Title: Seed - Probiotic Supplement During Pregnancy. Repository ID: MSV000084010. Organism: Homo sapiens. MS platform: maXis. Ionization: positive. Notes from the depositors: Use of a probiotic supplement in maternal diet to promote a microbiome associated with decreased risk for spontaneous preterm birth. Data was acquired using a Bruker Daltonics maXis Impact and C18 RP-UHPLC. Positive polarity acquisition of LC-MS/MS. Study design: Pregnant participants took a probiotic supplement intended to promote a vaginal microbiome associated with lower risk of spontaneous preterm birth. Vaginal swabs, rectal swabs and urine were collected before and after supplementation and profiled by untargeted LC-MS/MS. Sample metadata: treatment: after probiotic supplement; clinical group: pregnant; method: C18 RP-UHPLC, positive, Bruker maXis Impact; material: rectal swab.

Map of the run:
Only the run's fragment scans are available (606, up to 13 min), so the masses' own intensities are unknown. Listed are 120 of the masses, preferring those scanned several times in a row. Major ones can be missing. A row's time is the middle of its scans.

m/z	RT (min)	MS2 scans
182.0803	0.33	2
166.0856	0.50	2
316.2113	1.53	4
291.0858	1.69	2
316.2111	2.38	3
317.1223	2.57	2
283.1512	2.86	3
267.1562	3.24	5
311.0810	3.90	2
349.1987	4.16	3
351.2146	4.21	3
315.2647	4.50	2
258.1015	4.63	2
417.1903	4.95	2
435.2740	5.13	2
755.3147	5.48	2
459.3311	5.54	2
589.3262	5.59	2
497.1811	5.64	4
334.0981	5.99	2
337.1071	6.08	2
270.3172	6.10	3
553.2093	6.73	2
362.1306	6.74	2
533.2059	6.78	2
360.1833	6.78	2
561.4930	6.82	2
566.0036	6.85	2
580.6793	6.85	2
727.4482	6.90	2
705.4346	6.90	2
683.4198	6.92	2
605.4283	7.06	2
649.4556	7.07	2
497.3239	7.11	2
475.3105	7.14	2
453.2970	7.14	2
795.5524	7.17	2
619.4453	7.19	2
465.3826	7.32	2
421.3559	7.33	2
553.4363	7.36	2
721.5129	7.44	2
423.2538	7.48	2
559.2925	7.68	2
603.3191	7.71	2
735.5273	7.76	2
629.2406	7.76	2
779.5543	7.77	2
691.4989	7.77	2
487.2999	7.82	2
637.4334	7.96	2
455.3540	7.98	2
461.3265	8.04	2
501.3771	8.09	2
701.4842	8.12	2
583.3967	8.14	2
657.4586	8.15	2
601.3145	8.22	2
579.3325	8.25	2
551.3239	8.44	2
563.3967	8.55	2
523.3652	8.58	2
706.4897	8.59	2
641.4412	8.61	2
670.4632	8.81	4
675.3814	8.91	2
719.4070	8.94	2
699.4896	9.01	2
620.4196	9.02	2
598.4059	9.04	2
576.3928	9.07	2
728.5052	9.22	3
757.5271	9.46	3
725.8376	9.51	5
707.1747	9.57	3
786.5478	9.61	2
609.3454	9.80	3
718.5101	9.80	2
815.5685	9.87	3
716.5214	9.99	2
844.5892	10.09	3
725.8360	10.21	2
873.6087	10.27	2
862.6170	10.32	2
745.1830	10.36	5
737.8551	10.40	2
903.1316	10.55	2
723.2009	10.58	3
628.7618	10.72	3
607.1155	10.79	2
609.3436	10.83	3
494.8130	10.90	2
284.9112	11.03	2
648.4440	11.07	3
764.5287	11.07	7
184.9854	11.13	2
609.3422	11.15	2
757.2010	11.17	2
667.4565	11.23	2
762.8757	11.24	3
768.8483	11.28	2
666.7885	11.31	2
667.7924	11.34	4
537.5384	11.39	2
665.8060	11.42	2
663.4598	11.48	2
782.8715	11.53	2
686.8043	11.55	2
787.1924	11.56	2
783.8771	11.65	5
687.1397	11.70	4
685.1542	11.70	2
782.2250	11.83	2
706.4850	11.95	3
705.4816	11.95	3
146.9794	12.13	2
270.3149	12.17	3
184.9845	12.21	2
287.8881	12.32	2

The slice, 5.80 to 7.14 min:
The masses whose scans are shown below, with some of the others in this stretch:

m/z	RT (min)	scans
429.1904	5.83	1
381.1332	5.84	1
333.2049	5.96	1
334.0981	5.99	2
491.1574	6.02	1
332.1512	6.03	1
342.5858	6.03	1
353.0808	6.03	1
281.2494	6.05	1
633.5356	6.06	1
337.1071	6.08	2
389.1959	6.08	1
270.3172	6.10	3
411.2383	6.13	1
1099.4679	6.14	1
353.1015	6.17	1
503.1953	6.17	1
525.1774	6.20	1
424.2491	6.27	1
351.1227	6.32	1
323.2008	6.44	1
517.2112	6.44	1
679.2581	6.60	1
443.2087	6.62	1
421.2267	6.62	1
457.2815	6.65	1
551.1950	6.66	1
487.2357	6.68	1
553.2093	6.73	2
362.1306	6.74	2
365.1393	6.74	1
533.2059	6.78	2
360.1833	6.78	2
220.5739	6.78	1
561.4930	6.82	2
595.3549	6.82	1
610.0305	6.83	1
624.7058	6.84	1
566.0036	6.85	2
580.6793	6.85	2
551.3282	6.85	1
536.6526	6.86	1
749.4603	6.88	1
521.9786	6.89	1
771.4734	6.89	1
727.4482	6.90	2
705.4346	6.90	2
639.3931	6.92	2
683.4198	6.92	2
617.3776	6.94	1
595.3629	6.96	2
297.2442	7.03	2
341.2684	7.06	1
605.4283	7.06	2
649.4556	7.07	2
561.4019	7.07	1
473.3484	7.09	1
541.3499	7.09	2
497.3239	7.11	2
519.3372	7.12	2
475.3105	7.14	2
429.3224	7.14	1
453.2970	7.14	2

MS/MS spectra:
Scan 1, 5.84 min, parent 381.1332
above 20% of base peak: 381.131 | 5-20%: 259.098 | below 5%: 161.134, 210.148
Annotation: Likely Triethylene glycol dibenzoate, O=C(OCCOCCOCCOC(=O)c1ccccc1)c1ccccc1 (C20H22O6, [M+Na]+). Likely class: Benzene and substituted derivatives. This scan alone may not settle the call.
Structure candidates for C20H22O6 [M+Na]+, most likely first:
- Triethylene glycol dibenzoate, O=C(OCCOCCOCCOC(=O)c1ccccc1)c1ccccc1 0.84
- something else 0.16
Peaks:
- m/z 381.131 C20H22NaO6+ (precursor)
- m/z 161.134 C12H17+

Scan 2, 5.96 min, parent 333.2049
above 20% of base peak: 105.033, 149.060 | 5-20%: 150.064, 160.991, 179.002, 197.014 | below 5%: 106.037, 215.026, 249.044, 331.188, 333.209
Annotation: Ion C20H29O4+, likely [M+H]+ of C20H28O4; structure open. This scan alone may not settle the call.
Peaks:
- m/z 333.209 C20H29O4+ (precursor)
- m/z 149.060 C9H9O2+
- m/z 105.033 C7H5O+

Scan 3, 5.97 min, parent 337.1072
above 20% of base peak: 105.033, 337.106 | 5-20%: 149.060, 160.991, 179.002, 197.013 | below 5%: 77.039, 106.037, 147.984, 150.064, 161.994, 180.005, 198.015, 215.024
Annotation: Likely Diethylene glycol dibenzoate, O=C(OCCOCCOC(=O)c1ccccc1)c1ccccc1 (C18H18O5, [M+Na]+). Likely class: Benzene and substituted derivatives.
Structure candidates for C18H18O5 [M+Na]+, most likely first:
- Diethylene glycol dibenzoate, O=C(OCCOCCOC(=O)c1ccccc1)c1ccccc1 0.87
- something else 0.13
Peaks:
- m/z 337.106 C18H18NaO5+ (precursor)
- m/z 149.060 C9H9O2+
- m/z 105.033 C7H5O+ benzoyl
- m/z 77.039 C6H5+ phenyl

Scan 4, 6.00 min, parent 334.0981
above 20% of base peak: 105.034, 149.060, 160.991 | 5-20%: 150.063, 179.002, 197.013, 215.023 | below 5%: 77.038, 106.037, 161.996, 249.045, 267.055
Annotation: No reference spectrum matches. Formula: undetermined.

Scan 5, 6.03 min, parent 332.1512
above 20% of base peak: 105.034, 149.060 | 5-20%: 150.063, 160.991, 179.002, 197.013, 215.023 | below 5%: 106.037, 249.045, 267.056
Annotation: Elutes with scan 3, and together they fit one molecule, C18H18O5, as [M+Na]+ there and [M+NH4]+ here. Diethylene glycol dibenzoate, O=C(OCCOCCOC(=O)c1ccccc1)c1ccccc1; C18H18O5, [M+NH4]+. No standard was run. Likely class: Benzene and substituted derivatives.
Structure candidates for C18H18O5 [M+NH4]+, most likely first:
- Diethylene glycol dibenzoate, O=C(OCCOCCOC(=O)c1ccccc1)c1ccccc1 0.93
- something else 0.07
Peaks:
- m/z 149.060 C9H9O2+
- m/z 105.034 C7H5O+ benzoyl

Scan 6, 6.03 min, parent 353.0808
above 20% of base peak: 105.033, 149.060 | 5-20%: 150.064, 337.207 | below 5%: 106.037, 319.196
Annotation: Elutes with scan 3, and together they fit one molecule, C18H18O5, as [M+Na]+ there and [M+K]+ here. Likely Diethylene glycol dibenzoate, O=C(OCCOCCOC(=O)c1ccccc1)c1ccccc1 (C18H18O5, [M+K]+).
Structure candidates for C18H18O5 [M+K]+, most likely first:
- Diethylene glycol dibenzoate, O=C(OCCOCCOC(=O)c1ccccc1)c1ccccc1 0.84
- something else 0.16
Peaks:
- m/z 149.060 C9H9O2+
- m/z 105.033 C7H5O+ benzoyl

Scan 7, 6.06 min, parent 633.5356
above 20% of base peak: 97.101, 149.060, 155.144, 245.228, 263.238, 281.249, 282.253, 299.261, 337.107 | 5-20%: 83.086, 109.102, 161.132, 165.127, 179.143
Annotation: Best ion formula, uncertain: C36H73O8+. This scan alone may not settle the call.
Peaks:
- m/z 299.261 C18H35O3+
- m/z 281.249 C18H33O2+
- m/z 263.238 C18H31O+
- m/z 245.228 C18H29+
- m/z 179.143 C12H19O+
- m/z 165.127 C11H17O+
- m/z 161.132 C12H17+
- m/z 155.144 C10H19O+
- m/z 149.060 C9H9O2+
- m/z 109.102 C8H13+
- m/z 97.101 C7H13+
- m/z 83.086 C6H11+

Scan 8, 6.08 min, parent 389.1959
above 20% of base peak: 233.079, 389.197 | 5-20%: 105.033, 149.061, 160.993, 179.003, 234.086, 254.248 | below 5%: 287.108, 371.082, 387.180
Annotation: Best ion formula, uncertain: C20H30NaO6+. This scan alone may not settle the call.
Peaks:
- m/z 389.197 C20H30NaO6+ (precursor)
- m/z 149.061 C9H9O2+
- m/z 105.033 C7H5O+

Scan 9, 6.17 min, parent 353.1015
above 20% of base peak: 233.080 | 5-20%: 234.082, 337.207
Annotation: Ion C18H18NaO6+, likely [M+Na]+ of C18H18O6; structure open. This scan alone may not settle the call.
Structure candidates for C18H18O6 [M+Na]+, most likely first:
- O=C(OCCOCCOC(=O)c1ccccc1O)c1ccccc1 (in silico) 0.18
- something else 0.82

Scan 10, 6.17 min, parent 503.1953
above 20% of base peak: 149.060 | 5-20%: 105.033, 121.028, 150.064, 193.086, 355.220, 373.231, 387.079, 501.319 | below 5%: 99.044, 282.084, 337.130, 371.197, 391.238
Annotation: Ion C26H31O10+, likely [M+H]+ of C26H30O10; structure open. This scan alone may not settle the call.
Structure candidates for C26H30O10 [M+H]+, most likely first:
- O=C(CCC(=O)OCCOCCOC(=O)c1ccccc1)OCCOCCOC(=O)c1ccccc1 (in silico) 0.20
- something else 0.80
Peaks:
- m/z 193.086 C11H13O3+
- m/z 149.060 C9H9O2+
- m/z 121.028 C7H5O2+
- m/z 105.033 C7H5O+

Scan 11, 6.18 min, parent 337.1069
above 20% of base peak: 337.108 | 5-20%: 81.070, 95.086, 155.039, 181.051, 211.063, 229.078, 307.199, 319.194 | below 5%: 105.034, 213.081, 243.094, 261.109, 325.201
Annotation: Best ion formula, uncertain: C18H18NaO5+. This scan alone may not settle the call.

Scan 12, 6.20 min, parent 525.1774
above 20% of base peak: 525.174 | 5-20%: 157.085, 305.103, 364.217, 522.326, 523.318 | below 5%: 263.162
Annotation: Elutes with scan 10, and the two masses fit one molecule, C26H30O10, as [M+H]+ there and [M+Na]+ here. So this ion is probably C26H30NaO10+.

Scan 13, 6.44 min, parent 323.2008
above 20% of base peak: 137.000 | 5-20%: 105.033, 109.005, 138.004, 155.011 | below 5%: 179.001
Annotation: Ion C15H32O5P+, likely [M+H]+ of C15H31O5P; structure open. Likely class: Organic phosphonic acids and derivatives.
Structure candidates for C15H31O5P [M+H]+, most likely first:
- butyl 3-dibutoxyphosphorylpropanoate, CCCCOC(=O)CCP(=O)(OCCCC)OCCCC 0.49
- something else 0.51
Peaks:
- m/z 137.000 C3H6O4P+
- m/z 109.005 C2H6O3P+
- m/z 105.033 C7H5O+

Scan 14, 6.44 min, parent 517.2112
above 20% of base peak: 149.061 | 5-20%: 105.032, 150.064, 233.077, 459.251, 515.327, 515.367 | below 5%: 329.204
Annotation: Best ion formula, uncertain: C27H33O10+. Likely class: Benzene and substituted derivatives. This scan alone may not settle the call.
Structure candidates for C27H32O10 [M+H]+, most likely first:
- O=C(CCCC(=O)OCCOCCOC(=O)c1ccccc1)OCCOCCOC(=O)c1ccccc1 (in silico) 0.12
- CC(C)(C(=O)OCCOCCOC(=O)c1ccccc1)C(=O)OCCOCCOC(=O)c1ccccc1 (in silico) 0.03
- something else 0.85
Peaks:
- m/z 149.061 C9H9O2+
- m/z 105.032 C7H5O+

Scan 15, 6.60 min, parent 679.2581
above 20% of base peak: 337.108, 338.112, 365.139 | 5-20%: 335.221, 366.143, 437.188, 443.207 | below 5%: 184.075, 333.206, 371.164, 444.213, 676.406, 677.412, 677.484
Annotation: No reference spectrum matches. Ranked ion formulas (unconfirmed): C33H43O15+, score 0.21.

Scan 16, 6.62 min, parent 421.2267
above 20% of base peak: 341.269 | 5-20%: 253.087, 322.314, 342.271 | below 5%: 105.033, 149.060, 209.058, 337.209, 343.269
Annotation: Likely 2-[2-(2-dodecoxyethoxy)ethoxy]ethyl hydrogen sulfate, CCCCCCCCCCCCOCCOCCOCCOS(=O)(=O)O or a close isomer (C18H38O7S, [M+Na]+).
Peaks:
- m/z 341.269 C18H38NaO4+ (loss of SO3)

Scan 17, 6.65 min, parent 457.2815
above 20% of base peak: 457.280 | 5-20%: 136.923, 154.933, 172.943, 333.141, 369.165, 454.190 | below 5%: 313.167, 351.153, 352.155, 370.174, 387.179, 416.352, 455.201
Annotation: Best ion formula, uncertain: C22H42NaO8+. This scan alone may not settle the call.

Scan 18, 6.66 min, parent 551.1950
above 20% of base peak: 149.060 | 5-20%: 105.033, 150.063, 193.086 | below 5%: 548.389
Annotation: Ion C30H31O10+, likely [M+H]+ of C30H30O10; structure open. This scan alone may not settle the call.
Structure candidates for C30H30O10 [M+H]+, most likely first:
- O=C(OCCOCCOC(=O)c1ccccc1C(=O)OCCOCCOC(=O)c1ccccc1)c1ccccc1 (in silico) 0.14
- something else 0.86
Peaks:
- m/z 193.086 C11H13O3+
- m/z 149.060 C9H9O2+
- m/z 105.033 C7H5O+

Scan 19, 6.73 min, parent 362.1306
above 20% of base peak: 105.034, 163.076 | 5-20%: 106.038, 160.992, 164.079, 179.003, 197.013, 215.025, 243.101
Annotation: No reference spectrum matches. Formula: undetermined.

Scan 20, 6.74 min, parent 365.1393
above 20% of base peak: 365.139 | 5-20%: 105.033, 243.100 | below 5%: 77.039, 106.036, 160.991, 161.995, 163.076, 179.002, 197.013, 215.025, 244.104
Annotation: Tentatively Di(propylene glycol) dibenzoate, CC(COCC(C)OC(=O)c1ccccc1)OC(=O)c1ccccc1 (C20H22O5, [M+Na]+). Likely class: Benzene and substituted derivatives.
Structure candidates for C20H22O5 [M+Na]+, most likely first:
- Di(propylene glycol) dibenzoate, CC(COCC(C)OC(=O)c1ccccc1)OC(=O)c1ccccc1 0.54
- 2-(2-benzoyloxypropoxy)propyl benzoate, CC(COC(=O)c1ccccc1)OCC(C)OC(=O)c1ccccc1 0.16
- 2-(1-benzoyloxypropan-2-yloxy)propyl benzoate, CC(COC(=O)c1ccccc1)OC(C)COC(=O)c1ccccc1 0.07
- something else 0.23
Peaks:
- m/z 365.139 C20H22NaO5+ (precursor)
- m/z 163.076 C10H11O2+
- m/z 105.033 C7H5O+

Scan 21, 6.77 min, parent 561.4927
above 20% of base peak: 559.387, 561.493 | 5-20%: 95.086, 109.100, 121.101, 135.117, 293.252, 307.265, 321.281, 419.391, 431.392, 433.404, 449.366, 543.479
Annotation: Best ion formula, uncertain: C36H65O4+. Likely class: Fatty Acyls.
Peaks:
- m/z 561.493 C36H65O4+ (precursor)
- m/z 543.479 C36H63O3+ (loss of H2O)
- m/z 449.366 C28H49O4+
- m/z 433.404 C29H53O2+
- m/z 431.392 C29H51O2+
- m/z 419.391 C28H51O2+
- m/z 321.281 C21H37O2+
- m/z 307.265 C20H35O2+
- m/z 135.117 C10H15+
- m/z 121.101 C9H13+
- m/z 109.100 C8H13+
- m/z 95.086 C7H11+

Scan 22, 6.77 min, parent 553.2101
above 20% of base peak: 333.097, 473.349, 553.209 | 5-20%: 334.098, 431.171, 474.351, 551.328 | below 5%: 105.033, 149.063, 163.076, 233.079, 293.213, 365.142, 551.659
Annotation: Best ion formula, uncertain: C28H34NaO10+. This scan alone may not settle the call.

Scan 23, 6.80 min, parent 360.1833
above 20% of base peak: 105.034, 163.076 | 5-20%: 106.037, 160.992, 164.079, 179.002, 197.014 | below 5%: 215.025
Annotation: Comes out with scan 20, and the two masses fit one molecule, C20H22O5, as [M+Na]+ there and [M+NH4]+ here. Likely Di(propylene glycol) dibenzoate, CC(COCC(C)OC(=O)c1ccccc1)OC(=O)c1ccccc1 or a close isomer (C20H22O5, [M+NH4]+). Likely class: Benzene and substituted derivatives. This scan alone may not settle the call.
Structure candidates for C20H22O5 [M+NH4]+, most likely first:
- Di(propylene glycol) dibenzoate, CC(COCC(C)OC(=O)c1ccccc1)OC(=O)c1ccccc1 0.38
- 2-(2-benzoyloxypropoxy)propyl benzoate, CC(COC(=O)c1ccccc1)OCC(C)OC(=O)c1ccccc1 0.14
- 2-(1-benzoyloxypropan-2-yloxy)propyl benzoate, CC(COC(=O)c1ccccc1)OC(C)COC(=O)c1ccccc1 0.04
- 3-(3-benzoyloxypropoxy)propyl benzoate, O=C(OCCCOCCCOC(=O)c1ccccc1)c1ccccc1 0.03
- something else 0.41
Peaks:
- m/z 163.076 C10H11O2+
- m/z 105.034 C7H5O+

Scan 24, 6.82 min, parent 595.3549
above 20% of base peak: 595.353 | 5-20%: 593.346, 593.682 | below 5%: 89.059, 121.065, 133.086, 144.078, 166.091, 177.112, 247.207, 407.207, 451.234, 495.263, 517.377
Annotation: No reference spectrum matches. Formula: undetermined. Small ions: 89.059 C4H9O2+.

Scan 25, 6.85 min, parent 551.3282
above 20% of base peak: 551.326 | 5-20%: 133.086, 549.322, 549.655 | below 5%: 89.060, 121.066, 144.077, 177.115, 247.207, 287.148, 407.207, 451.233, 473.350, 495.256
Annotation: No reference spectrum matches. Formula: undetermined. Small ions: 89.060 C4H9O2+.

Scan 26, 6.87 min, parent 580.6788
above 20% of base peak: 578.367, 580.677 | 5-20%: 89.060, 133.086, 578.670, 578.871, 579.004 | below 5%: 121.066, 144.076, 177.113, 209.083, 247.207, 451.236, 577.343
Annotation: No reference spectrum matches. Formula: undetermined. Small ions: 89.060 C4H9O2+.

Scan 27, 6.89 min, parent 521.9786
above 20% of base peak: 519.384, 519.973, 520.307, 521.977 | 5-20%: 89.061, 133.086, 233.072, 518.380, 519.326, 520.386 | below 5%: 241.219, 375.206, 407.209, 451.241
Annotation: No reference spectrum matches. Formula: undetermined. Small ions: 89.061 C4H9O2+.

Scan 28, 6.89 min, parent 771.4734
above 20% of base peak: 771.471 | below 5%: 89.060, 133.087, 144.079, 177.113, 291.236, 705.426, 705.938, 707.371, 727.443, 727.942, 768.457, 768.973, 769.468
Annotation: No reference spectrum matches. Formula: undetermined. Small ions: 89.060 C4H9O2+.

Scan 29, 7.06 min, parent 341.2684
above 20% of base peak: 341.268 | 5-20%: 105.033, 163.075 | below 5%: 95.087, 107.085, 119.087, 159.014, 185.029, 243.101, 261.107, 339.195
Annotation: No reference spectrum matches. Ranked ion formulas (unconfirmed): C20H37O4+, score 0.54. Top candidate: [M+H]+ of C20H36O4. Assuming C20H37O4+: assigned product ions: 163.075 C10H11O2+, 119.087 C9H11+, 107.085 C8H11+, 105.033 C7H5O+, 95.087 C7H11+.

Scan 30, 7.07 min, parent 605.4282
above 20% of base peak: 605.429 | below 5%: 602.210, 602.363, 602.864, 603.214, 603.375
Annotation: Best ion formula, uncertain: C32H61O10+. Another ion of the same compound would help confirm this.

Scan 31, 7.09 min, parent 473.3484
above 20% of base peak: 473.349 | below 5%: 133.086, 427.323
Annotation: Best ion formula, uncertain: C24H50NaO7+. This scan alone may not settle the call.
Structure candidates for C24H50O7 [M+Na]+, most likely first:
- Hexaethylene glycol monododecyl ether, CCCCCCCCCCCCOCCOCCOCCOCCOCCOCCO 0.34
- something else 0.66

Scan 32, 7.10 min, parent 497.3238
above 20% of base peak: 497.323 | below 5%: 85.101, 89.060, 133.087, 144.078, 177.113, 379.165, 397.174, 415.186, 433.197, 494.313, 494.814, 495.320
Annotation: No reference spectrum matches. Formula: undetermined. Small ions: 89.060 C4H9O2+, 85.101 C6H13+.

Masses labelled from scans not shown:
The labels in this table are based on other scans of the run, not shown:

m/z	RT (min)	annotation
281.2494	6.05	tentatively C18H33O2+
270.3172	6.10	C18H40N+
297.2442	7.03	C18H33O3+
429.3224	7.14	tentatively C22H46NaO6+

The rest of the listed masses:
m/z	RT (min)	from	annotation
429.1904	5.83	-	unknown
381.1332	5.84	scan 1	likely Triethylene glycol dibenzoate, C20H22O6 [M+Na]+, usually a lab contaminant
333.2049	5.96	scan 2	probably C20H28O4 [M+H]+
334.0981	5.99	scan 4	unknown
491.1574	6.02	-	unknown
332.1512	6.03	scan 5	Diethylene glycol dibenzoate, C18H18O5 [M+NH4]+, usually a lab contaminant
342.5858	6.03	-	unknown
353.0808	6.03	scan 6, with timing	probably [M+K]+ of the molecule that gives 332.1512 (Diethylene glycol dibenzoate), usually a lab contaminant
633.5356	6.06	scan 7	tentatively C36H73O8+
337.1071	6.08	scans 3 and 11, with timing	probably [M+Na]+ of the molecule that gives 332.1512 (Diethylene glycol dibenzoate), usually a lab contaminant
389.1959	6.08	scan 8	tentatively C20H30NaO6+
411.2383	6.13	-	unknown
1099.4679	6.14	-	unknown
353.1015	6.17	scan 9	probably C18H18O6 [M+Na]+
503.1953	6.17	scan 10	probably C26H30O10 [M+H]+
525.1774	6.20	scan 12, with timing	probably [M+Na]+ of the molecule that gives 503.1953 (C26H30O10)
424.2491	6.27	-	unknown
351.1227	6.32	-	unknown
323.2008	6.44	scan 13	probably C15H31O5P [M+H]+
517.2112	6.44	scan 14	tentatively C27H33O10+
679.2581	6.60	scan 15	unknown
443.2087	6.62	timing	probably [M+2Na-H]+ of the molecule that gives 421.2267 (C18H38O7S), usually a lab contaminant
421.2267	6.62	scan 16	likely 2-[2-(2-dodecoxyethoxy)ethoxy]ethyl hydrogen sulfate or an isomer, C18H38O7S [M+Na]+, usually a lab contaminant
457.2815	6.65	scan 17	tentatively C22H42NaO8+
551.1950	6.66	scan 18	probably C30H30O10 [M+H]+
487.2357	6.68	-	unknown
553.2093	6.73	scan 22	tentatively C28H34NaO10+
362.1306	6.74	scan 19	unknown
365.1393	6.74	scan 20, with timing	probably [M+Na]+ of the molecule that gives 360.1833 (likely Di(propylene glycol) dibenzoate or an isomer), usually a lab contaminant
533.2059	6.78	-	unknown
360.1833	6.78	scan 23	likely Di(propylene glycol) dibenzoate or an isomer, C20H22O5 [M+NH4]+, usually a lab contaminant
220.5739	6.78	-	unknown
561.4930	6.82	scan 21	tentatively C36H65O4+
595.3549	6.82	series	likely an ethoxylated polymer, in a series with steps of C2H4O
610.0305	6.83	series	likely an ethoxylated polymer, in a series with steps of C2H4O
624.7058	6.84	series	likely an ethoxylated polymer, in a series with steps of C2H4O
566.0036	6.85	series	likely an ethoxylated polymer, in a series with steps of C2H4O
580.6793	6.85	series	likely an ethoxylated polymer, in a series with steps of C2H4O
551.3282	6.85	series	likely an ethoxylated polymer, in a series with steps of C2H4O
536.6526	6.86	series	likely an ethoxylated polymer, in a series with steps of C2H4O
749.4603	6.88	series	likely an ethoxylated polymer, in a series with steps of C2H4O
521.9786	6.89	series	likely an ethoxylated polymer, in a series with steps of C2H4O
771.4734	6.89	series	likely an ethoxylated polymer, in a series with steps of C2H4O
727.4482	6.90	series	likely an ethoxylated polymer, in a series with steps of C2H4O
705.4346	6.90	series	likely an ethoxylated polymer, in a series with steps of C2H4O
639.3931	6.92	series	likely an ethoxylated polymer, in a series with steps of C2H4O
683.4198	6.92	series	likely an ethoxylated polymer, in a series with steps of C2H4O
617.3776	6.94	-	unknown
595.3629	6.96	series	likely an ethoxylated polymer, in a series with steps of C2H4O
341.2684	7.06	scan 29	unknown
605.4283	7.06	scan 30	tentatively C32H61O10+
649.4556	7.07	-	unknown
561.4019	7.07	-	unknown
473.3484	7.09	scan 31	tentatively C24H50NaO7+
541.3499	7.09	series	likely an ethoxylated polymer, in a series with steps of C2H4O
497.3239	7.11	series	likely an ethoxylated polymer, in a series with steps of C2H4O
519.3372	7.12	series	likely an ethoxylated polymer, in a series with steps of C2H4O
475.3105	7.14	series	likely an ethoxylated polymer, in a series with steps of C2H4O
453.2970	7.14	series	likely an ethoxylated polymer, in a series with steps of C2H4O

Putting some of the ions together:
- At 6.03 min, 3 masses probably come from one molecule, Diethylene glycol dibenzoate (C18H18O5), usually a lab contaminant: 332.1512 [M+NH4]+, 337.1071 [M+Na]+ and 353.0808 [M+K]+.
- At 6.17 min, 2 masses probably come from one molecule, C26H30O10: 503.1953 [M+H]+ and 525.1774 [M+Na]+.
- At 6.62 min, 2 masses probably come from one molecule, likely 2-[2-(2-dodecoxyethoxy)ethoxy]ethyl hydrogen sulfate or an isomer (C18H38O7S), usually a lab contaminant: 421.2267 [M+Na]+ and 443.2087 [M+2Na-H]+.
- At 6.78 min, 2 masses probably come from one molecule, likely Di(propylene glycol) dibenzoate or an isomer (C20H22O5), usually a lab contaminant: 360.1833 [M+NH4]+ and 365.1393 [M+Na]+.